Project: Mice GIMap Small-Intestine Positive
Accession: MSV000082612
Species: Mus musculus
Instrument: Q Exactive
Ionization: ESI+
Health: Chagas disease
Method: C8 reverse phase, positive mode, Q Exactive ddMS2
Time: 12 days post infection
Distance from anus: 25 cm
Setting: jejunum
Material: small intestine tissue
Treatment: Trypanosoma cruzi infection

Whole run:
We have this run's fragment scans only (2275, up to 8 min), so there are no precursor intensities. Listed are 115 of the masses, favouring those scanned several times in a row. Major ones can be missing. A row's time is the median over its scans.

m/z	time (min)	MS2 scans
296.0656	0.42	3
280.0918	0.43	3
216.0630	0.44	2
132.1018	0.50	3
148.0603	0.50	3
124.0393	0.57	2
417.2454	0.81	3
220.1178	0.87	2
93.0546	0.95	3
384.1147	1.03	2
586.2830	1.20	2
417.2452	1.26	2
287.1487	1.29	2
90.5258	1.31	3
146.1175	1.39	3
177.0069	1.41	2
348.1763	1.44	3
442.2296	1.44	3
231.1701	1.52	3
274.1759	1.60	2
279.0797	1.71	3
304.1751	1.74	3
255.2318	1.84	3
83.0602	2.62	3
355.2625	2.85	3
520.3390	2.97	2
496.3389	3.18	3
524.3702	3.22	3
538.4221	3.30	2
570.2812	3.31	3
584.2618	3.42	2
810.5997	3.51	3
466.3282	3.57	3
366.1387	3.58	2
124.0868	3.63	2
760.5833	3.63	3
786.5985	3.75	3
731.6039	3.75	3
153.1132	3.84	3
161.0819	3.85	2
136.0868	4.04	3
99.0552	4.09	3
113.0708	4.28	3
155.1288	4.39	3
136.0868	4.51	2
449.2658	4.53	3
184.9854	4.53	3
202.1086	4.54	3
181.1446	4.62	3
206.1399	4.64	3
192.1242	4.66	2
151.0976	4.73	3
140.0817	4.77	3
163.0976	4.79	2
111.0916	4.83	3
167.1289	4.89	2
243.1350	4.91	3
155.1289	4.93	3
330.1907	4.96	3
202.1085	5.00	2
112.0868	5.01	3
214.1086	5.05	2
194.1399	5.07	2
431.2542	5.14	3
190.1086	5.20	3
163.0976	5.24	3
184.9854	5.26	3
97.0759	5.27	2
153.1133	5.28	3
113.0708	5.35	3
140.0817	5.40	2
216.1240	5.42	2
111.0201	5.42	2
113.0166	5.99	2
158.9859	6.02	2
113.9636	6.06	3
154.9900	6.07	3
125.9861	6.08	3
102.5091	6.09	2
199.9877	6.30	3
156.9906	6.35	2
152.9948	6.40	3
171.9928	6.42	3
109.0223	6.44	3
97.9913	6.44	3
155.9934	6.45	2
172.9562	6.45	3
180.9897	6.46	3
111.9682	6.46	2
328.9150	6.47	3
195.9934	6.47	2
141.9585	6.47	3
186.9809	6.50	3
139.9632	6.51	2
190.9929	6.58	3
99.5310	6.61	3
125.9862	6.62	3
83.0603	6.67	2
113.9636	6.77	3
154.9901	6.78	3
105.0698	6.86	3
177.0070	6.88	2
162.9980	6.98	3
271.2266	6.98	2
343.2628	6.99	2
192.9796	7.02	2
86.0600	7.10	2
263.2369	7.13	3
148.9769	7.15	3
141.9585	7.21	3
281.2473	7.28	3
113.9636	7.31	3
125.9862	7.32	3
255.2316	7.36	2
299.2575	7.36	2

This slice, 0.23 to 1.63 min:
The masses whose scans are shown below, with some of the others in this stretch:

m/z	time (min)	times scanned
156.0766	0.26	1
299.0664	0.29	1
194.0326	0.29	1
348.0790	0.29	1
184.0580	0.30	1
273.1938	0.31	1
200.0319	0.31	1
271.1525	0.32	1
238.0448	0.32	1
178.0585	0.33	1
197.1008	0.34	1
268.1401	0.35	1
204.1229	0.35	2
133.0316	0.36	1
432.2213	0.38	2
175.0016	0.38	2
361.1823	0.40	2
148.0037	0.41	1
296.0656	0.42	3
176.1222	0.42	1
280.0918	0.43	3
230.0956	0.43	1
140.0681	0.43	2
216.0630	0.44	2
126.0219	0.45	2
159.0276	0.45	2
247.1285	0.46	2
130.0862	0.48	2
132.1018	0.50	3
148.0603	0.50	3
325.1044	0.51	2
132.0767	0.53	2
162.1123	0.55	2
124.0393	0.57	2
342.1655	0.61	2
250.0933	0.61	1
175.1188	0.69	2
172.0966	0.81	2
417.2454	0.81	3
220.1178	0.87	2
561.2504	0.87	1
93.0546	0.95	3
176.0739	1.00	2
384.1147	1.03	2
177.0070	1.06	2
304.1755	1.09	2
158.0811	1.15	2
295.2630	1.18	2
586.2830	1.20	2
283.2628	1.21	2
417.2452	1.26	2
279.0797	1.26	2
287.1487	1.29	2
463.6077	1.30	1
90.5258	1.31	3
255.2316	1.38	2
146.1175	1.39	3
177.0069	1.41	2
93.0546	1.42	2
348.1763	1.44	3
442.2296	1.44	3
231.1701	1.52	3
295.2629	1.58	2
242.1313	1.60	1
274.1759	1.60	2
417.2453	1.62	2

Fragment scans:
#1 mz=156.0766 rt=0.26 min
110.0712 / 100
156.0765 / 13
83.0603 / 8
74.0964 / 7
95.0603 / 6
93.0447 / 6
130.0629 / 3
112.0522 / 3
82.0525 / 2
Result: Fragments: 110.0712 C5H8N3+, 95.0603 C5H7N2+, 93.0447 C5H5N2+, 83.0603 C4H7N2+. Level 2: histidine | C6H9N3O2 | [M+H]+ | C(=O)(O)C(N)Cc1cnc[nH]1. (Carboxylic acids and derivatives)

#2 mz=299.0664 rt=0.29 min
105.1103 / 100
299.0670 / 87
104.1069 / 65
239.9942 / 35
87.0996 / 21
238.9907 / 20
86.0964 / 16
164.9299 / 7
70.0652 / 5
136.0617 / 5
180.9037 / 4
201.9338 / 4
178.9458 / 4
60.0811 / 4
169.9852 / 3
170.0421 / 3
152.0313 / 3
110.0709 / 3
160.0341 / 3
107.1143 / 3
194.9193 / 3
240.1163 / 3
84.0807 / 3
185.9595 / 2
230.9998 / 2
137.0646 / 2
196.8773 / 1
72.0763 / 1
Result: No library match. No confident formula. Precursor loses C3H9N to 239.9942. Small ions: 136.0617 C5H6N5+, 86.0964 C5H12N+, 70.0652 C4H8N+.

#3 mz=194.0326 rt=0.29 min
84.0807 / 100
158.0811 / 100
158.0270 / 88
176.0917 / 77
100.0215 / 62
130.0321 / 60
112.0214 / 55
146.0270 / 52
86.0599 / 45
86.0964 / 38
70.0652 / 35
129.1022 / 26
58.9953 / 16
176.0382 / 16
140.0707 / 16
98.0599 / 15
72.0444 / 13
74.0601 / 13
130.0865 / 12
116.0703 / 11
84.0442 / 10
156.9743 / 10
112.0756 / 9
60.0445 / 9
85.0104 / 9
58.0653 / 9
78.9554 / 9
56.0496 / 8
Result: Elutes with scan 1, and together they fit one molecule, C6H9N3O2, as [M+H]+ there and [M+K]+ here. The ion is then C6H9KN3O2+.

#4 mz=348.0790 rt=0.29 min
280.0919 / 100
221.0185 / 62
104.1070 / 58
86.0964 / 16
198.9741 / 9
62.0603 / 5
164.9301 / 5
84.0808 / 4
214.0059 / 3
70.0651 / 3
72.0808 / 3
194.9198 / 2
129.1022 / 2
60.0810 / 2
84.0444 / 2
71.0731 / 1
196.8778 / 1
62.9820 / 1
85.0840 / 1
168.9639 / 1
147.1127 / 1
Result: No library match. No confident formula. Small ions: 104.1070 C5H14NO+, 86.0964 C5H12N+, 62.0603 C2H8NO+.

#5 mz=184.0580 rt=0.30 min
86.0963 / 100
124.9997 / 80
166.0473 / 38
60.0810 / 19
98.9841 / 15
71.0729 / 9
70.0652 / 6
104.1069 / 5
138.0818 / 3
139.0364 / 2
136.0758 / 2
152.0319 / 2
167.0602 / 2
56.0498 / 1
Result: Best ion formula, uncertain: C6H11NNaO4+.

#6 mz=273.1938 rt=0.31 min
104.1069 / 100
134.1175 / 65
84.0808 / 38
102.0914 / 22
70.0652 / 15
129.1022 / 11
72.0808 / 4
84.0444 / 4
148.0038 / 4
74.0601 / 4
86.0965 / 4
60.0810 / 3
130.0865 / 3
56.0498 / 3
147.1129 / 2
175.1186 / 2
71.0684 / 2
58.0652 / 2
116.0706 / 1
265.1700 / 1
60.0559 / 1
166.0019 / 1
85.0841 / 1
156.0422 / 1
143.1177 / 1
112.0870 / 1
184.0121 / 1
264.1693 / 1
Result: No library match. No confident formula. Small ions: 134.1175 C6H16NO2+, 104.1069 C5H14NO+, 102.0914 C5H12NO+, 84.0808 C5H10N+, 70.0652 C4H8N+.

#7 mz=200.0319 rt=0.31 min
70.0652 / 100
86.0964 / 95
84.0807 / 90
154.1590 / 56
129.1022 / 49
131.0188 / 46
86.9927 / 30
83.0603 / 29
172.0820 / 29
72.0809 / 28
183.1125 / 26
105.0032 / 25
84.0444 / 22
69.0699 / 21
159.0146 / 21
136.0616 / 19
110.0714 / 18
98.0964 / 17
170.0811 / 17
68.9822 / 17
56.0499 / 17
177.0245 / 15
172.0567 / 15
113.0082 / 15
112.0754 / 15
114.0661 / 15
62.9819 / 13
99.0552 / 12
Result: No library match. No confident formula. Small ions: 136.0616 C5H6N5+, 83.0603 C4H7N2+, 56.0499 C3H6N+.

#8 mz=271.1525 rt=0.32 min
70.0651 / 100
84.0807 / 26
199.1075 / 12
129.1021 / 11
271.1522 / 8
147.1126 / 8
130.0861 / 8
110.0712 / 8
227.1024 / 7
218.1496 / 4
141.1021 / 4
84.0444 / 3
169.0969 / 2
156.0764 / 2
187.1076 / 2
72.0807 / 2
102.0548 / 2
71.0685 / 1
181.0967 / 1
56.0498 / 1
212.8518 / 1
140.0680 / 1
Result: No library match. Candidate ion formulas, none certain: C8H24N4O4P+ 0.17. Small ions: 147.1126 C6H15N2O2+, 129.1021 C6H13N2O+, 110.0712 C5H8N3+, 84.0807 C5H10N+, 70.0651 C4H8N+.

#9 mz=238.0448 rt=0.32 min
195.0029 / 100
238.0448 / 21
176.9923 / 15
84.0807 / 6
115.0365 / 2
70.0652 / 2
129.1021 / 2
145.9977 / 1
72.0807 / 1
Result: Fragment formulas: 195.0029 C3H9NaO6P+, 176.9923 C3H7NaO5P+, 84.0807 C5H10N+. Tentatively glycerol-3-phosphoethanolamine, NCCOP(=O)(O)OCC(O)CO (C5H14NO6P, [M+Na]+). (p = 0.61). Likely class: Glycerophospholipids.
Candidates for C5H14NO6P [M+Na]+, with the chance of each:
61% glycerol-3-phosphoethanolamine, NCCOP(=O)(O)OCC(O)CO
39% something else

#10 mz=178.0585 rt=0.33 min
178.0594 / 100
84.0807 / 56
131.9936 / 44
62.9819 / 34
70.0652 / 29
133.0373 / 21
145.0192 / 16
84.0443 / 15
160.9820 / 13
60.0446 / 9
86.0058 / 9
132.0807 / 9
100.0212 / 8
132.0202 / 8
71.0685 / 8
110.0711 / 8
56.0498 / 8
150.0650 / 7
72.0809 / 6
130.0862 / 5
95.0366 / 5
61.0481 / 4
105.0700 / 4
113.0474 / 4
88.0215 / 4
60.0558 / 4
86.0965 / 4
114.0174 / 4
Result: Comes out with scan 1, and together they fit one molecule, C6H9N3O2, as [M+H]+ there and [M+Na]+ here. So this ion is probably C6H9N3NaO2+.

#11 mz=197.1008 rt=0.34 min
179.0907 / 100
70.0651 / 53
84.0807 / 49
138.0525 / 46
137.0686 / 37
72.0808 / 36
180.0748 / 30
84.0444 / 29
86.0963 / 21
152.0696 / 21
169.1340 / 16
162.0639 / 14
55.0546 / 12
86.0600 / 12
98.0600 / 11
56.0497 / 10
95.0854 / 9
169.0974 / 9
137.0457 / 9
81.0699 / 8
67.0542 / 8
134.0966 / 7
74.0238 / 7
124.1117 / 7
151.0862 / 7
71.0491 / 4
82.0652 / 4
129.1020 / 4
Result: Peaks explained: 179.0907 C6H12N4NaO+, 138.0525 C5H9NNaO2+, 84.0807 C5H10N+, 70.0651 C4H8N+. [M+Na]+ of C6H14N4O2, probably Arginine, NC(N)=NCCCC(N)C(=O)O. (p = 0.78). Likely class: Carboxylic acids and derivatives.
Candidates for C6H14N4O2 [M+Na]+, with the chance of each:
78% Arginine, NC(N)=NCCCC(N)C(=O)O
22% something else

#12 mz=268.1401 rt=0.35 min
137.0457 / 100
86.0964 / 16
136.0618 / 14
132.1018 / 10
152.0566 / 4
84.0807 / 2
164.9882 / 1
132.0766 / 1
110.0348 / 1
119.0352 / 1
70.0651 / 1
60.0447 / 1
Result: Likely formula C11H17N5O3 ([M+H]+, ion C11H18N5O3+). (p = 0.90) Likely class: Carboxylic acids and derivatives.

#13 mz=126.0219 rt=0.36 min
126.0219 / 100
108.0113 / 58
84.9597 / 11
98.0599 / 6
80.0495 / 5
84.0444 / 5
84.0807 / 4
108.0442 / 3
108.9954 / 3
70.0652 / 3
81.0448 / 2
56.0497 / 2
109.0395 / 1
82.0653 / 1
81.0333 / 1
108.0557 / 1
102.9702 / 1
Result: C2H7NO3S, seen as [M+H]+; assigned to Taurine, NCCS(=O)(=O)O. (p = 0.98). Likely class: Organic sulfonic acids and derivatives.
Candidates for C2H7NO3S [M+H]+, with the chance of each:
98% Taurine, NCCS(=O)(=O)O
2% something else

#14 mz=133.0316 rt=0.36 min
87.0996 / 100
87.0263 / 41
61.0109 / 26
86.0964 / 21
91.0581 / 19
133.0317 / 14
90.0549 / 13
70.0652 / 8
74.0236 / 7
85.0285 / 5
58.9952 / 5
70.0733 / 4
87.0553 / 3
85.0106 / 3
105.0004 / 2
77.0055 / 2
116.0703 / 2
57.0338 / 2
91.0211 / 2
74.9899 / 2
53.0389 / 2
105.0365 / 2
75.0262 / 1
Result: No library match. No confident formula. Precursor loses CH2O2 to 87.0263. Small ions: 85.0285 C4H5O2+.

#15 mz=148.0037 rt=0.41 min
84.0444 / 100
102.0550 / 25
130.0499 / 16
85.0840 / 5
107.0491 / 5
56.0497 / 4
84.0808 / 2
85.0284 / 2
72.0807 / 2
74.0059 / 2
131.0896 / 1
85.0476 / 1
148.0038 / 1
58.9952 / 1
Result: Elutes with scan 13, and the two masses fit one molecule, C2H7NO3S, as [M+H]+ there and [M+Na]+ here. That would make the ion C2H7NNaO3S+.

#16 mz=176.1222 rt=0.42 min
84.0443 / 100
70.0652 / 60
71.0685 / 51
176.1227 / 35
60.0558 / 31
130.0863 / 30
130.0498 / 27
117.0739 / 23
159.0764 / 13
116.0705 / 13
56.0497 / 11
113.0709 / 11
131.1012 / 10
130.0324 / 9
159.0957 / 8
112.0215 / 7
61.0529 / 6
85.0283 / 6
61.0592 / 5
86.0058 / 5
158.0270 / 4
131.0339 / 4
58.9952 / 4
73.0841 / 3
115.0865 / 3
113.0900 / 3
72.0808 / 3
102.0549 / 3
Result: Tentatively Arginine, NC(N)=NCCCC(N)C(=O)O (C6H14N4O2, [M+H]+). (p = 0.65) Likely class: Carboxylic acids and derivatives. The selected precursor is its M+1 isotope peak.

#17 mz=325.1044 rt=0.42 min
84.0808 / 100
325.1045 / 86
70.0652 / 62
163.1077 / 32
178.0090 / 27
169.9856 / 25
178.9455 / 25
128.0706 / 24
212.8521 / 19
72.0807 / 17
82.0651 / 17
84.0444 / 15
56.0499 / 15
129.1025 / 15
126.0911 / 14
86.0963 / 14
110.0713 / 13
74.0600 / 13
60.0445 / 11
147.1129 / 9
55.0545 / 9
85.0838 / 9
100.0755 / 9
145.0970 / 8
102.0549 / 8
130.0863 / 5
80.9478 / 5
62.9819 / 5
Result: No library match. No confident formula. Small ions: 163.1077 C6H15N2O3+, 128.0706 C6H10NO2+, 84.0808 C5H10N+, 72.0807 C4H10N+, 70.0652 C4H8N+.

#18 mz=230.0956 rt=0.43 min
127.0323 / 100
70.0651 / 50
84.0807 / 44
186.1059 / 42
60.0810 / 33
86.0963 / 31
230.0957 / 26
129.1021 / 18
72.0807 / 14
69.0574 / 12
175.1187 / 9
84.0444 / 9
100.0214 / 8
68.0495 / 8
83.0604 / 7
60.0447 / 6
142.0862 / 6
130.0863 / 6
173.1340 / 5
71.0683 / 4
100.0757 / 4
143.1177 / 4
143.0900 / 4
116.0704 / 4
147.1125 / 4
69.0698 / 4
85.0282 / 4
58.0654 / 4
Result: Ion formula C9H16N3O2S+; adduct and structure open. (p = 1.00) Likely class: Carboxylic acids and derivatives.

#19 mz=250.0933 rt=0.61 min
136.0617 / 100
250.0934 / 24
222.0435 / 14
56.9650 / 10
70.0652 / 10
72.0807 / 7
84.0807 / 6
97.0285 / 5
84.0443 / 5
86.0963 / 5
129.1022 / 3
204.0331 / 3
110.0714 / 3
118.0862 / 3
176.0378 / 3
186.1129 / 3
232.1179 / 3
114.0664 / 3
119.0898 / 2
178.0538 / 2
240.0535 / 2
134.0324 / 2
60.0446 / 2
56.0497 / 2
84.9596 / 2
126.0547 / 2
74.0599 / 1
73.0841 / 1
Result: Ion formula C10H12N5O3+; adduct and structure open. Possibly formed in the source. (p = 0.98)

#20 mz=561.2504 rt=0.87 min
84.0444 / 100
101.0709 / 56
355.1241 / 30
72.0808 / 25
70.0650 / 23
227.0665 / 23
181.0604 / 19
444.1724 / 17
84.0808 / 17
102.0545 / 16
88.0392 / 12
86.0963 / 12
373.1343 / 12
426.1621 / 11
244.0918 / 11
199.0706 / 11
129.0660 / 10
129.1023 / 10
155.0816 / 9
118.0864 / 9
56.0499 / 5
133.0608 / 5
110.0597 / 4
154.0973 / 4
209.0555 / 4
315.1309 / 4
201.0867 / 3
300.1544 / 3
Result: Peaks explained: 101.0709 C4H9N2O+, 84.0444 C4H6NO+. Likely formula C22H36N6O11 ([M+H]+, ion C22H37N6O11+). (p = 0.97). Likely class: Carboxylic acids and derivatives.
Candidates for C22H36N6O11 [M+H]+, with the chance of each:
19% CC(NC(=O)C(CCC(N)=O)NC(=O)C(CC(=O)O)NC(=O)C(N)CCC(=O)O)C(=O)NC(C(=O)O)C(C)C (in silico)
81% something else

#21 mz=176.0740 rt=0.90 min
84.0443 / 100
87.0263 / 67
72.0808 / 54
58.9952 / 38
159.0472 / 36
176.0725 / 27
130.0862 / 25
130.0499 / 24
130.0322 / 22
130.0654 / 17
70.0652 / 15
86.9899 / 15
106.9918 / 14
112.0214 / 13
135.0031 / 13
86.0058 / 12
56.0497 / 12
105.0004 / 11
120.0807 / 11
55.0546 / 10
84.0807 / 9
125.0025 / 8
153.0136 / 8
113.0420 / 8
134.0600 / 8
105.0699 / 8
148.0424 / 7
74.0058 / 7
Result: Likely formula C7H13NO2S ([M+H]+, ion C7H14NO2S+). (p = 0.71). Likely class: Carboxylic acids and derivatives.
Candidates for C7H13NO2S [M+H]+, with the chance of each:
18% 2-propyl-1,3-thiazolidine-4-carboxylic acid, CCCC1NC(C(=O)O)CS1
7% 2-propan-2-yl-1,3-thiazolidine-4-carboxylic acid, CC(C)C1NC(C(=O)O)CS1
75% something else

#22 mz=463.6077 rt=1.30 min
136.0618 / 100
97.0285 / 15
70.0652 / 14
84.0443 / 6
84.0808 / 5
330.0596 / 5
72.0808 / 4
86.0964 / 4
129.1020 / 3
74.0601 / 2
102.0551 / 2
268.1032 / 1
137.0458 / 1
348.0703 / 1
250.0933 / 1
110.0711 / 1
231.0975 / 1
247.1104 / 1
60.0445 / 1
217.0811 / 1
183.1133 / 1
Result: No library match. No confident formula. Small ions: 136.0618 C5H6N5+, 97.0285 C5H5O2+, 84.0808 C5H10N+, 84.0443 C4H6NO+, 70.0652 C4H8N+.

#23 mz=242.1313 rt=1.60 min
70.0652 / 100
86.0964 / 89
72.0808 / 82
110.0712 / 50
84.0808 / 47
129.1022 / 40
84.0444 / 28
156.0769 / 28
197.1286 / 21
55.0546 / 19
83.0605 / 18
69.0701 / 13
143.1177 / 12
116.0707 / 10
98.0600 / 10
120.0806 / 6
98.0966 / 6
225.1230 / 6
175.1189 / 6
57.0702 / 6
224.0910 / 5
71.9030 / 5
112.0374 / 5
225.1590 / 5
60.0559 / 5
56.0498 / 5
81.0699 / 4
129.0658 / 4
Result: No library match. Candidate ion formulas, none certain: C11H20N3OS+ 0.09; C13H21ClNO+ 0.09. Small ions: 110.0712 C5H8N3+, 86.0964 C5H12N+, 84.0808 C5H10N+, 72.0808 C4H10N+, 70.0652 C4H8N+.

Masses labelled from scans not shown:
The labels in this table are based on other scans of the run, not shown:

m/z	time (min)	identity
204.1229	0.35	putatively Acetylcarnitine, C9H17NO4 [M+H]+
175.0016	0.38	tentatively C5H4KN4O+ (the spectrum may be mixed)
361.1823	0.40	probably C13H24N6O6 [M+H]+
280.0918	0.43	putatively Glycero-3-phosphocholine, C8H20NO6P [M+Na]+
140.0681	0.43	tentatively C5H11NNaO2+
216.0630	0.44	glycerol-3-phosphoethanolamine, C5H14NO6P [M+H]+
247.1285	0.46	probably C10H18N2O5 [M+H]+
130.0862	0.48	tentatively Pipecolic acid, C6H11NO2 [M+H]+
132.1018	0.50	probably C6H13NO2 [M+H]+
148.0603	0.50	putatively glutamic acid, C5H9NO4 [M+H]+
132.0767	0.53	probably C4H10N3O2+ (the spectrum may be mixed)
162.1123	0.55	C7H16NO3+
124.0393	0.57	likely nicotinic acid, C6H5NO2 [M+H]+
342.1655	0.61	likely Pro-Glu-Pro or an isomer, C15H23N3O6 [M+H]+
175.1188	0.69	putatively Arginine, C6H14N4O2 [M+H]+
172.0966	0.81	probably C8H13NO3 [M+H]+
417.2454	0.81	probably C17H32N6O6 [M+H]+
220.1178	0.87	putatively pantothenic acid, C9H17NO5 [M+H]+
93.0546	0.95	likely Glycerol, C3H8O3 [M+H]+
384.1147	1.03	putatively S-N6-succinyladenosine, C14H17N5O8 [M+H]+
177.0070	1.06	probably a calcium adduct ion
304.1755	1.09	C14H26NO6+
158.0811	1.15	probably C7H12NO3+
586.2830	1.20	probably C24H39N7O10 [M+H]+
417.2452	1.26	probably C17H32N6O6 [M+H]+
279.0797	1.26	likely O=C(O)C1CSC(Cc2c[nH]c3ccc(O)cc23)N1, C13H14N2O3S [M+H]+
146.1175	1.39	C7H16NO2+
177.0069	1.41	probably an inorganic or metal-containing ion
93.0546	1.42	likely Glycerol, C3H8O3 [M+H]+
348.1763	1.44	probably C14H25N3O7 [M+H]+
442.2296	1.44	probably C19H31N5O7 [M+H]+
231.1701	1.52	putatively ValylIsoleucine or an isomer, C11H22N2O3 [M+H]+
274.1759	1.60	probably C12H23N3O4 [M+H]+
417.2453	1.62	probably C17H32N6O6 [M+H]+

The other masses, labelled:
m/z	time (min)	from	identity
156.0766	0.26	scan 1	putatively histidine, C6H9N3O2 [M+H]+
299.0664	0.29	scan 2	unknown
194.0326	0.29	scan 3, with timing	probably [M+K]+ of the molecule that gives 156.0766 (putatively histidine)
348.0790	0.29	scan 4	unknown
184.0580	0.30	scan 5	tentatively C6H11NNaO4+
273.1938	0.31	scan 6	unknown
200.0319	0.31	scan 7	unknown
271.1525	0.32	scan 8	unknown
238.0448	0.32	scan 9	tentatively glycerol-3-phosphoethanolamine, C5H14NO6P [M+Na]+
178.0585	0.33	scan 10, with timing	probably [M+Na]+ of the molecule that gives 156.0766 (putatively histidine)
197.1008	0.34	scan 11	likely Arginine, C6H14N4O2 [M+Na]+
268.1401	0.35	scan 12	probably C11H17N5O3 [M+H]+
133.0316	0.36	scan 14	unknown
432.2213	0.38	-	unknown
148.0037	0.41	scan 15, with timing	probably [M+Na]+ of the molecule that gives 126.0219 (Taurine)
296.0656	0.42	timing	probably [M+K]+ of the molecule that gives 280.0918 (putatively Glycero-3-phosphocholine)
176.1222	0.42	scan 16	perhaps an isotope peak of C6H15N4O2+
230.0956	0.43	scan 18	C9H16N3O2S+
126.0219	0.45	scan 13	Taurine, C2H7NO3S [M+H]+
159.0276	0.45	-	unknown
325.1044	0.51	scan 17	unknown
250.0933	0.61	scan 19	probably C10H12N5O3+
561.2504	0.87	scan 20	probably C22H36N6O11 [M+H]+
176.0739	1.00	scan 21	probably C7H13NO2S [M+H]+
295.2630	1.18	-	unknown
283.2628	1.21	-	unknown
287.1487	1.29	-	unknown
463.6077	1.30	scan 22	unknown
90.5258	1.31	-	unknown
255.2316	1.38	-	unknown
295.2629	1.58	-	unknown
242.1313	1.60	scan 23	unknown

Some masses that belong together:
- At 0.26 min, 3 masses probably come from one molecule, putatively histidine (C6H9N3O2): 156.0766 [M+H]+, 178.0585 [M+Na]+ and 194.0326 [M+K]+.
- At 0.43 min, 2 masses probably come from one molecule, putatively Glycero-3-phosphocholine (C8H20NO6P): 280.0918 [M+Na]+ and 296.0656 [M+K]+.
- At 0.45 min, 2 masses probably come from one molecule, Taurine (C2H7NO3S): 126.0219 [M+H]+ and 148.0037 [M+Na]+.